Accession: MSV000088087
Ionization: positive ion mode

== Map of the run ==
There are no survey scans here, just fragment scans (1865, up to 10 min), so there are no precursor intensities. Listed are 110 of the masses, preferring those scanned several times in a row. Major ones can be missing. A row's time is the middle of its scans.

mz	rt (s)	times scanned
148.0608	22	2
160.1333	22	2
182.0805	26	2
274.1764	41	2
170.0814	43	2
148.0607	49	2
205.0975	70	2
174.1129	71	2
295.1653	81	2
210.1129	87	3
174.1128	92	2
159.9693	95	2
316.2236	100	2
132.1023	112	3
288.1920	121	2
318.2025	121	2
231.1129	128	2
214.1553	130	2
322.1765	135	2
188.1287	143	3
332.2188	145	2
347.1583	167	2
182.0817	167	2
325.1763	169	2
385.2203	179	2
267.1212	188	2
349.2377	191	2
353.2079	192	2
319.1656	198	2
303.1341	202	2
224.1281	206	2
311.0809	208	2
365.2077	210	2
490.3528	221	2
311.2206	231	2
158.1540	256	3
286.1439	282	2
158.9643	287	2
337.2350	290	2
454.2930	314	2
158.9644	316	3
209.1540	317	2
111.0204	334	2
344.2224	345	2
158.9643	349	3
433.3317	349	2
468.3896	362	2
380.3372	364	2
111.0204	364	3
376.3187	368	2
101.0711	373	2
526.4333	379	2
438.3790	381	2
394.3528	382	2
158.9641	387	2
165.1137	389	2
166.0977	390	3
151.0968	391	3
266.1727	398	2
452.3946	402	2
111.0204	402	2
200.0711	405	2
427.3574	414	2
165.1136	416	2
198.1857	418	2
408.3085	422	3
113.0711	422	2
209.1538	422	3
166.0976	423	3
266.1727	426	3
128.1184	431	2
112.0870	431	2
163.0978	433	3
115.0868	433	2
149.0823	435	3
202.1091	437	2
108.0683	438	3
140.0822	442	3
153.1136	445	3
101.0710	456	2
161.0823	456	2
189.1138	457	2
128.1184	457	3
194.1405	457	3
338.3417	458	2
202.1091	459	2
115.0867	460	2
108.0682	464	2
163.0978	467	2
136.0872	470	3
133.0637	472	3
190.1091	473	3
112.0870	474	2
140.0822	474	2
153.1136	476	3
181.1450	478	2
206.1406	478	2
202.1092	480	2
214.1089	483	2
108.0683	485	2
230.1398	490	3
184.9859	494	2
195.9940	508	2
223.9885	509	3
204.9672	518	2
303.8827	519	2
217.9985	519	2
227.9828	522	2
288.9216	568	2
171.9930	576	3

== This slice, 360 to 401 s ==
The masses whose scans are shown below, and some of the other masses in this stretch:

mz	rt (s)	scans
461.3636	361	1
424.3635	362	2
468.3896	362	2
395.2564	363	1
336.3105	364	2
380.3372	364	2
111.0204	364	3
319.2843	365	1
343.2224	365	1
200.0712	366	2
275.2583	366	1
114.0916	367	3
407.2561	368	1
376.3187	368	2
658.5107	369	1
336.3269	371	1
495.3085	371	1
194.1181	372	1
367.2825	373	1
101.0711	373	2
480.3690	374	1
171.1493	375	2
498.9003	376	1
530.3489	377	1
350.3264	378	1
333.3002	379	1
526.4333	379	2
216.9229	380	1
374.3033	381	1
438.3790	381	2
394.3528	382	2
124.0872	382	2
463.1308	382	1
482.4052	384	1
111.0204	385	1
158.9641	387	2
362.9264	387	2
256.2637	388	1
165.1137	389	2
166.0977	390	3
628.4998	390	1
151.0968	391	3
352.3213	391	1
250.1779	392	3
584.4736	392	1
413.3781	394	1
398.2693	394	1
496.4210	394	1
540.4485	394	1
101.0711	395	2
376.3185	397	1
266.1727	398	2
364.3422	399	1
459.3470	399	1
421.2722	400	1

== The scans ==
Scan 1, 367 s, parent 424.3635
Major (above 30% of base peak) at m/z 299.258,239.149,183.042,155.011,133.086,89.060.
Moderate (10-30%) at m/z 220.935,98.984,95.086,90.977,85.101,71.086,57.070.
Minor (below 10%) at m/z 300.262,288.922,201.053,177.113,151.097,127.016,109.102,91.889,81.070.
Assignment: Tentatively Laureth-5, CCCCCCCCCCCCOCCOCCOCCOCCOCCO or a related isomer (C22H46O6, [M+NH4]+). Confidence 0.58. Likely class: Organooxygen compounds.
Peak assignments:
239.149 C10H23O6+
151.097 C6H15O4+
109.102 C8H13+
95.086 C7H11+
85.101 C6H13+
81.070 C6H9+
71.086 C5H11+
57.070 C4H9+

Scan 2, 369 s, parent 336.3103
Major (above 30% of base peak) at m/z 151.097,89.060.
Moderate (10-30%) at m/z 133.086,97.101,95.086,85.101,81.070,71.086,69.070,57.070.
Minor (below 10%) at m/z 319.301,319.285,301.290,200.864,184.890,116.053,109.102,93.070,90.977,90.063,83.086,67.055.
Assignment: Likely Triethylene Glycol Monododecyl Ether, CCCCCCCCCCCCOCCOCCOCCO or a close isomer (C18H38O4, [M+NH4]+). Confidence 0.76. Likely class: Organooxygen compounds.
Peak assignments:
319.285 C18H39O4+ (loss of NH3)
151.097 C6H15O4+
109.102 C8H13+
97.101 C7H13+
95.086 C7H11+
93.070 C7H9+
85.101 C6H13+
83.086 C6H11+
81.070 C6H9+
71.086 C5H11+
69.070 C5H9+
67.055 C5H7+
57.070 C4H9+

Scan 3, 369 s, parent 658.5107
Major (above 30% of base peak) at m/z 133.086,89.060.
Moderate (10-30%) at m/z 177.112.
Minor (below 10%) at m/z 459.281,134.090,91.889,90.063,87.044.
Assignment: Ion C33H72NO11+, likely [M+NH4]+ of C33H68O11; structure open. Confidence 0.78.
Peak assignments:
177.112 C8H17O4+
133.086 C6H13O3+
89.060 C4H9O2+
87.044 C4H7O2+
Structure candidates for C33H68O11 [M+NH4]+, most likely first:
C13-Alcohol-10-ethoxylate, CCCCCCCCCCCCCOCCOCCOCCOCCOCCOCCOCCOCCOCCOCCO 0.23
CCCCCCCCCCCC(C)OCCOCCOCCOCCOCCOCCOCCOCCOCCOCCO 0.20
CC(C)CCCCCCCCCCOCCOCCOCCOCCOCCOCCOCCOCCOCCOCCO 0.05
not listed 0.52

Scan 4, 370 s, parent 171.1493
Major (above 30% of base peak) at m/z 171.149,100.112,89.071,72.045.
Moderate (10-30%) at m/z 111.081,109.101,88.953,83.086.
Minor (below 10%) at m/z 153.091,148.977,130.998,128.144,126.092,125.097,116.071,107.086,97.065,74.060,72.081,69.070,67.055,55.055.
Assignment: Ion C9H19N2O+, likely [M+H]+ of C9H18N2O; structure open. Confidence 0.88.
Peak assignments:
171.149 precursor
128.144 C8H18N+ (loss of HNCO)
126.092 C7H12NO+ (loss of C2H7N)
125.097 C8H13O+ (loss of CH6N2)
111.081 C7H11O+ (loss of C2H8N2)
109.101 C8H13+ (loss of CH6N2O)
107.086 C8H11+
100.112 C6H14N+ (loss of C3H5NO)
97.065 C6H9O+ (loss of C3H10N2)
89.071 C3H9N2O+ (loss of C6H10)
83.086 C6H11+ (loss of C3H8N2O)
74.060 C3H8NO+ (loss of C6H11N)
72.081 C4H10N+ (loss of C5H9NO)
72.045 C3H6NO+ (loss of C6H13N)
69.070 C5H9+
67.055 C5H7+
55.055 C4H7+
Structure candidates for C9H18N2O [M+H]+, most likely first:
3-amino-N-cyclohexylpropanamide, NCCC(=O)NC1CCCCC1 0.04
1-Cyclohexyl-3-ethylurea, CCNC(=O)NC1CCCCC1 0.04
2-amino-N-cyclohexylpropanamide, CC(N)C(=O)NC1CCCCC1 0.03
not listed 0.89

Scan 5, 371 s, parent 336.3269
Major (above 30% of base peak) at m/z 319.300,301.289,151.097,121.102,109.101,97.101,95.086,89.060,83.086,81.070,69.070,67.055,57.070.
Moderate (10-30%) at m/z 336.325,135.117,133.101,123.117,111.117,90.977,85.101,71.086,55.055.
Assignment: Tentative composition C22H42NO+. Confidence 0.87.
Peak assignments:
336.325 precursor
319.300 C22H39O+ (loss of NH3)
301.289 C22H37+ (loss of H2O + NH3)
135.117 C10H15+
133.101 C10H13+
123.117 C9H15+
121.102 C9H13+
111.117 C8H15+
109.101 C8H13+
97.101 C7H13+
95.086 C7H11+
85.101 C6H13+
83.086 C6H11+
81.070 C6H9+
71.086 C5H11+
69.070 C5H9+
67.055 C5H7+
57.070 C4H9+
55.055 C4H7+

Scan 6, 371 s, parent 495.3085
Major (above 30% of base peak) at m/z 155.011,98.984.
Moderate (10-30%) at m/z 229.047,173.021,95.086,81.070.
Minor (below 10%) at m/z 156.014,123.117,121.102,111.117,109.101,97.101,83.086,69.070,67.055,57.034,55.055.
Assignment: Ion C24H48O8P+, likely [M+H]+ of C24H47O8P; structure open. Confidence 0.99.
Peak assignments:
229.047 C6H14O7P+
173.021 C3H10O6P+
155.011 C3H8O5P+
109.101 C8H13+
98.984 H4O4P+
97.101 C7H13+
95.086 C7H11+
83.086 C6H11+
81.070 C6H9+
69.070 C5H9+
67.055 C5H7+

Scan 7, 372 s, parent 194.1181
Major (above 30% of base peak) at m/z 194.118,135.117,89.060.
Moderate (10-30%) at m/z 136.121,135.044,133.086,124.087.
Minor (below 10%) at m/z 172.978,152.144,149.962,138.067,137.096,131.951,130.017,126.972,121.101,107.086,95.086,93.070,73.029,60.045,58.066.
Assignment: Tentative composition C11H16NO2+. Confidence 0.80.
Peak assignments:
194.118 precursor
135.117 C10H15+ (loss of CHNO2)
135.044 C8H7O2+ (loss of C3H9N)
107.086 C8H11+ (loss of C3H5NO2)
93.070 C7H9+
73.029 C3H5O2+
60.045 C2H6NO+
58.066 C3H8N+

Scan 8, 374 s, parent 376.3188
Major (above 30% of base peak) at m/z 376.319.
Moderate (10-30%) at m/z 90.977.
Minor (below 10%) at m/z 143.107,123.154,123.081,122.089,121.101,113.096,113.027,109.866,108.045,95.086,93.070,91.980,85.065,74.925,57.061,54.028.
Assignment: Low-mass fragments fit 143.107 C8H15O2+, 123.081 C8H11O+, 121.101 C9H13+, 113.096 C7H13O+, 108.045 C6H6NO+, 95.086 C7H11+, 93.070 C7H9+, 85.065 C5H9O+.

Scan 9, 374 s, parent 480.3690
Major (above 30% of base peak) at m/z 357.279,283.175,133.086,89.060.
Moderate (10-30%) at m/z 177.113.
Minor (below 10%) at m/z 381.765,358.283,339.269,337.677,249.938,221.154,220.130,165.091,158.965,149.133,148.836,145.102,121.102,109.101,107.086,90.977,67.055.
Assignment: Tentative composition C28H50NO5+. Confidence 0.77.
Peak assignments:
221.154 C14H21O2+
165.091 C10H13O2+
149.133 C11H17+
121.102 C9H13+
Structure candidates for C28H46O5 [M+NH4]+, most likely first:
CC(CCC(=O)OCC=CCO)C1CCC2C3CC(O)C4CC(O)CCC4(C)C3CCC12C 0.24
CC(CCC(=O)OCC=CCO)C1CCC2C3C(O)CC4CC(O)CCC4(C)C3CCC12C 0.13
CC(CCC(=O)OCC=CCO)C1CCC2C3CCC4CC(O)CCC4(C)C3CC(O)C12C 0.07
not listed 0.56

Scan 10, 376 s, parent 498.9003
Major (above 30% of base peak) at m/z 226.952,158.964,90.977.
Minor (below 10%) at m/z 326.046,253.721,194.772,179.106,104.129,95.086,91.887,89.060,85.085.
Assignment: Likely salt cluster ion. Confidence 0.96.

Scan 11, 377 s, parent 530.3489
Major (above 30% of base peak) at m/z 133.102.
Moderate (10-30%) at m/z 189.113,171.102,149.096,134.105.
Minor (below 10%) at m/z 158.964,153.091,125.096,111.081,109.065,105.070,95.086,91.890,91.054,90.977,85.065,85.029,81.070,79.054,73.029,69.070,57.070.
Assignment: Ion C31H48NO6+, likely [M+NH4]+ of C31H44O6; structure open. Confidence 0.87. Likely class: Benzene and substituted derivatives.
Peak assignments:
189.113 C9H17O4+
171.102 C9H15O3+
153.091 C9H13O2+
149.096 C10H13O+
133.102 C10H13+
125.096 C8H13O+
111.081 C7H11O+
91.054 C7H7+
85.065 C5H9O+
69.070 C5H9+
57.070 C4H9+

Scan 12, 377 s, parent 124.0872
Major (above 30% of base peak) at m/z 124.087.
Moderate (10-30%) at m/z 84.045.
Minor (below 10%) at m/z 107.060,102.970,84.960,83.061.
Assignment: Tentative composition C6H10N3+.

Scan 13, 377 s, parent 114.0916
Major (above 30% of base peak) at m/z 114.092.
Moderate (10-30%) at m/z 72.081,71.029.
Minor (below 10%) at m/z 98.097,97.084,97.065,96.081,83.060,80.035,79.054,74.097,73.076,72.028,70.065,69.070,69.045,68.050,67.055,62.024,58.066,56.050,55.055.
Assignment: The ion is C6H12NO+. Confidence 1.00.
Peak assignments:
114.092 precursor
97.065 C6H9O+ (loss of NH3)
96.081 C6H10N+ (loss of H2O)
79.054 C6H7+ (loss of H2O + NH3)
72.081 C4H10N+ (loss of C2H2O)
70.065 C4H8N+ (loss of C2H4O)
69.070 C5H9+ (loss of CH3NO)
68.050 C4H6N+ (loss of C2H6O)
67.055 C5H7+ (loss of CH5NO)
58.066 C3H8N+ (loss of C3H4O)
56.050 C3H6N+ (loss of C3H6O)
55.055 C4H7+ (loss of C2H5NO)

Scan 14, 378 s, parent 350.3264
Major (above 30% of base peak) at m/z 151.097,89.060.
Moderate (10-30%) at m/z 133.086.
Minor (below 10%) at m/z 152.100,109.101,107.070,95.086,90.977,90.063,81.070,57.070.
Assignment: Tentatively 2-[2-(2-tridecoxyethoxy)ethoxy]ethanol, CCCCCCCCCCCCCOCCOCCOCCO or a related isomer (C19H40O4, [M+NH4]+). Confidence 0.50.
Peak assignments:
151.097 C6H15O4+
107.070 C4H11O3+
57.070 C4H9+

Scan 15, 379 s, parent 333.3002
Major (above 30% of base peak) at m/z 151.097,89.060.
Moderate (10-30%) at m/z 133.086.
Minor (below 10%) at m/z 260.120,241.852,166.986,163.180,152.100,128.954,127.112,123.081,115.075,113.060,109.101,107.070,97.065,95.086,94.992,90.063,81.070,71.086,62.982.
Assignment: Elutes with scan 14, and together they fit one molecule, C19H40O4, as [M+NH4]+ there and [M+H]+ here. Tentatively 2-[2-(2-tridecoxyethoxy)ethoxy]ethanol, CCCCCCCCCCCCCOCCOCCOCCO or a related isomer (C19H40O4, [M+H]+). Confidence 0.69.
Peak assignments:
151.097 C6H15O4+
123.081 C8H11O+
113.060 C6H9O2+
107.070 C4H11O3+
97.065 C6H9O+
95.086 C7H11+

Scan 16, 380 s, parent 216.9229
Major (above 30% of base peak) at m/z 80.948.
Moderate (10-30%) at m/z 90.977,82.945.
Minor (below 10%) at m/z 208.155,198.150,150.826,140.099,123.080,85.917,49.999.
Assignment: Reads as salt cluster ion (C2O2ClF3Na3+). Confidence 0.97.

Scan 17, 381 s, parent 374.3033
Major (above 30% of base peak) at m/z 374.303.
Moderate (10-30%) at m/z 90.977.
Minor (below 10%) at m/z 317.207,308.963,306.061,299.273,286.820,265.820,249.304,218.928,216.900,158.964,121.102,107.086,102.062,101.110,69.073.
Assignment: The ion is C22H41NNaO2+. Another ion of the same compound would help confirm this.

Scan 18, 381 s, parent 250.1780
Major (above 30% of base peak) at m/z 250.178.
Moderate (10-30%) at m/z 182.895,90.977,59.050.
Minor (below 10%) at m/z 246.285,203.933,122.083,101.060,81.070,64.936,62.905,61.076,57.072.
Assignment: The ion is C13H25NNaO2+. Another ion of the same compound would help confirm this.

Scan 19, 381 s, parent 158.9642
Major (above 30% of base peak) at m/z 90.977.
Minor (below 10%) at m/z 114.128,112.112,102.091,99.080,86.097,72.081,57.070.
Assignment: Unassigned.

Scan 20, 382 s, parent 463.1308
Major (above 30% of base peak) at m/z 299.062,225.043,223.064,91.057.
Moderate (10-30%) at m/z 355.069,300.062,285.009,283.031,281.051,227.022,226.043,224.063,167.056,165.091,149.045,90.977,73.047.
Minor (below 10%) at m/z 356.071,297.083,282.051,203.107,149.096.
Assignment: Low-mass fragments fit 149.096 C10H13O+. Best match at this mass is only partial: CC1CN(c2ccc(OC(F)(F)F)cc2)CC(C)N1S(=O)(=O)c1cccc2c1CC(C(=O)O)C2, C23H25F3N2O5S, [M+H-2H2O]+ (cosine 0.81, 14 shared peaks).

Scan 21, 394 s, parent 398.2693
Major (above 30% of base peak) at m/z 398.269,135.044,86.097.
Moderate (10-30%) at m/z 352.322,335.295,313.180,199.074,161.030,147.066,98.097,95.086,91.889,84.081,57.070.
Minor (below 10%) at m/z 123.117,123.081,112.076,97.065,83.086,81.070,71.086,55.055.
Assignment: Ion C25H36NO3+, likely [M+H]+ of C25H35NO3; structure open. Confidence 0.80.
Peak assignments:
398.269 precursor
313.180 C20H25O3+ (loss of C5H11N)
135.044 C8H7O2+
123.117 C9H15+
123.081 C8H11O+
112.076 C6H10NO+
98.097 C6H12N+
97.065 C6H9O+
95.086 C7H11+
86.097 C5H12N+
84.081 C5H10N+
83.086 C6H11+
81.070 C6H9+
71.086 C5H11+
57.070 C4H9+
55.055 C4H7+
Structure candidates for C25H35NO3 [M+H]+, most likely first:
O=C(C=CCCCCCCCCC=Cc1ccc2c(c1)OCO2)N1CCCCC1 0.22
O=C(CCC=CCCCCCCC=Cc1ccc2c(c1)OCO2)N1CCCCC1 (in silico) 0.09
not listed 0.69

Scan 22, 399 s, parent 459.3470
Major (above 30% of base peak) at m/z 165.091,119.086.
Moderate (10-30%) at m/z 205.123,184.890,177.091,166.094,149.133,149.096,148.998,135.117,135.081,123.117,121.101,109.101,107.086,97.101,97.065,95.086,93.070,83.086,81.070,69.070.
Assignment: Ion C29H47O4+, likely [M+H]+ of C29H46O4; structure open. Confidence 0.86.
Peak assignments:
205.123 C13H17O2+
177.091 C11H13O2+
165.091 C10H13O2+
149.133 C11H17+
149.096 C10H13O+
135.117 C10H15+
135.081 C9H11O+
123.117 C9H15+
121.101 C9H13+
119.086 C9H11+
109.101 C8H13+
107.086 C8H11+
97.101 C7H13+
97.065 C6H9O+
95.086 C7H11+
93.070 C7H9+
83.086 C6H11+
81.070 C6H9+
69.070 C5H9+
Structure candidates for C29H46O4 [M+H]+, most likely first:
CC(=CCCC(C)CCCC(C)CCCC1(C)CCc2c(C)c(O)c(C)c(C)c2O1)C(=O)O (in silico) 0.13
Cc1c(C)c2c(c(C=O)c1O)CCC(C)(C(=O)CCC(C)CCCC(C)CCCC(C)C)O2 0.04
not listed 0.83

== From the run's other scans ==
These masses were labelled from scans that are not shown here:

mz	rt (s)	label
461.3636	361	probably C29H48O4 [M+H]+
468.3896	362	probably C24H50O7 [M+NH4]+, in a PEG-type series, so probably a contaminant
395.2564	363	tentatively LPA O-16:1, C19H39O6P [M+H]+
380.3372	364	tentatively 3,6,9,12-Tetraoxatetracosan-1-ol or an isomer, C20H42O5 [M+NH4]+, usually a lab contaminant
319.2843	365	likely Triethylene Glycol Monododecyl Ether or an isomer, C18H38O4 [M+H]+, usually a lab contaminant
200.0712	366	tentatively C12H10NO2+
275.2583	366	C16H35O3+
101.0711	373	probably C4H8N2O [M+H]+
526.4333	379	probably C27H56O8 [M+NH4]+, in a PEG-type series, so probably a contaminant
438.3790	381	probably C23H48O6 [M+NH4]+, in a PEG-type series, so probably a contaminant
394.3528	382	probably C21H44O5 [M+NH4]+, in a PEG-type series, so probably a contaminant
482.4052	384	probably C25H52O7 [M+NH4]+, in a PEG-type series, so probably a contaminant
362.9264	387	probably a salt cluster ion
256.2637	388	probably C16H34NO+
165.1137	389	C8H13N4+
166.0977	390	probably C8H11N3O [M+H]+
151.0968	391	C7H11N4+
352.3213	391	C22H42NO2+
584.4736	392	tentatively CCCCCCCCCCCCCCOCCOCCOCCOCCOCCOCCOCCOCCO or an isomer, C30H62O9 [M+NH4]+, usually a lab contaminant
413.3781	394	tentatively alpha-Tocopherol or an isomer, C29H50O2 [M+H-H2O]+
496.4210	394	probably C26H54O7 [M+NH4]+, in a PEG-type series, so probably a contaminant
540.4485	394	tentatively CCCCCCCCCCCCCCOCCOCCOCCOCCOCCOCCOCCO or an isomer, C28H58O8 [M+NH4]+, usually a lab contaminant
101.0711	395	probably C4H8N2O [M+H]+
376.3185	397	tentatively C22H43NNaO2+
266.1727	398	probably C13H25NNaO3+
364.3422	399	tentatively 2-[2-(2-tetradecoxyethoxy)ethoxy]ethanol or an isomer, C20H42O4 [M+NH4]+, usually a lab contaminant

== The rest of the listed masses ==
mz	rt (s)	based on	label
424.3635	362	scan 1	tentatively Laureth-5 or an isomer, C22H46O6 [M+NH4]+, usually a lab contaminant
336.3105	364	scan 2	likely Triethylene Glycol Monododecyl Ether or an isomer, C18H38O4 [M+NH4]+, usually a lab contaminant
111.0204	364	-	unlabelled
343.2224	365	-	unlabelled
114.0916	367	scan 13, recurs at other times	C6H12NO+ (perhaps background, or a peak's tail)
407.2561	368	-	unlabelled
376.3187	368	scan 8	unlabelled
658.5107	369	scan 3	probably C33H68O11 [M+NH4]+
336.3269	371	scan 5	tentatively C22H42NO+
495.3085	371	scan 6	probably C24H47O8P [M+H]+
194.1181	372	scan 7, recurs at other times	tentatively C11H16NO2+ (perhaps background, or a peak's tail)
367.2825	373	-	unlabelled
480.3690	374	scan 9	tentatively C28H50NO5+
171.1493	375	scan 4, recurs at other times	probably C9H18N2O [M+H]+ (perhaps background, or a peak's tail)
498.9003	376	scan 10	probably a salt cluster ion
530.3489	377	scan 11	probably C31H44O6 [M+NH4]+
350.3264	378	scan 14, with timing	probably [M+NH4]+ of the molecule that gives 333.3002 (tentatively 2-[2-(2-tridecoxyethoxy)ethoxy]ethanol or an isomer), usually a lab contaminant
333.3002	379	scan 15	tentatively 2-[2-(2-tridecoxyethoxy)ethoxy]ethanol or an isomer, C19H40O4 [M+H]+, usually a lab contaminant
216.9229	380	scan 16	probably a salt cluster ion
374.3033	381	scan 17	probably C22H41NNaO2+
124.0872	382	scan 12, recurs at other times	tentatively C6H10N3+ (perhaps background, or a peak's tail)
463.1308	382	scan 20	unlabelled
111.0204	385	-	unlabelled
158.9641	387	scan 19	unlabelled
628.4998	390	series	likely an ethoxylated polymer, in a series 44.026 Da apart in neutral mass
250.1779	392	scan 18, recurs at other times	probably C13H25NNaO2+ (perhaps background, or a peak's tail)
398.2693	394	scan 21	probably C25H35NO3 [M+H]+
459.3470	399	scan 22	probably C29H46O4 [M+H]+
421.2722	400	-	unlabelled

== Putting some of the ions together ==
- At 379 s, 2 masses probably come from one molecule, tentatively 2-[2-(2-tridecoxyethoxy)ethoxy]ethanol or an isomer (C19H40O4), usually a lab contaminant: 333.3002 [M+H]+ and 350.3264 [M+NH4]+.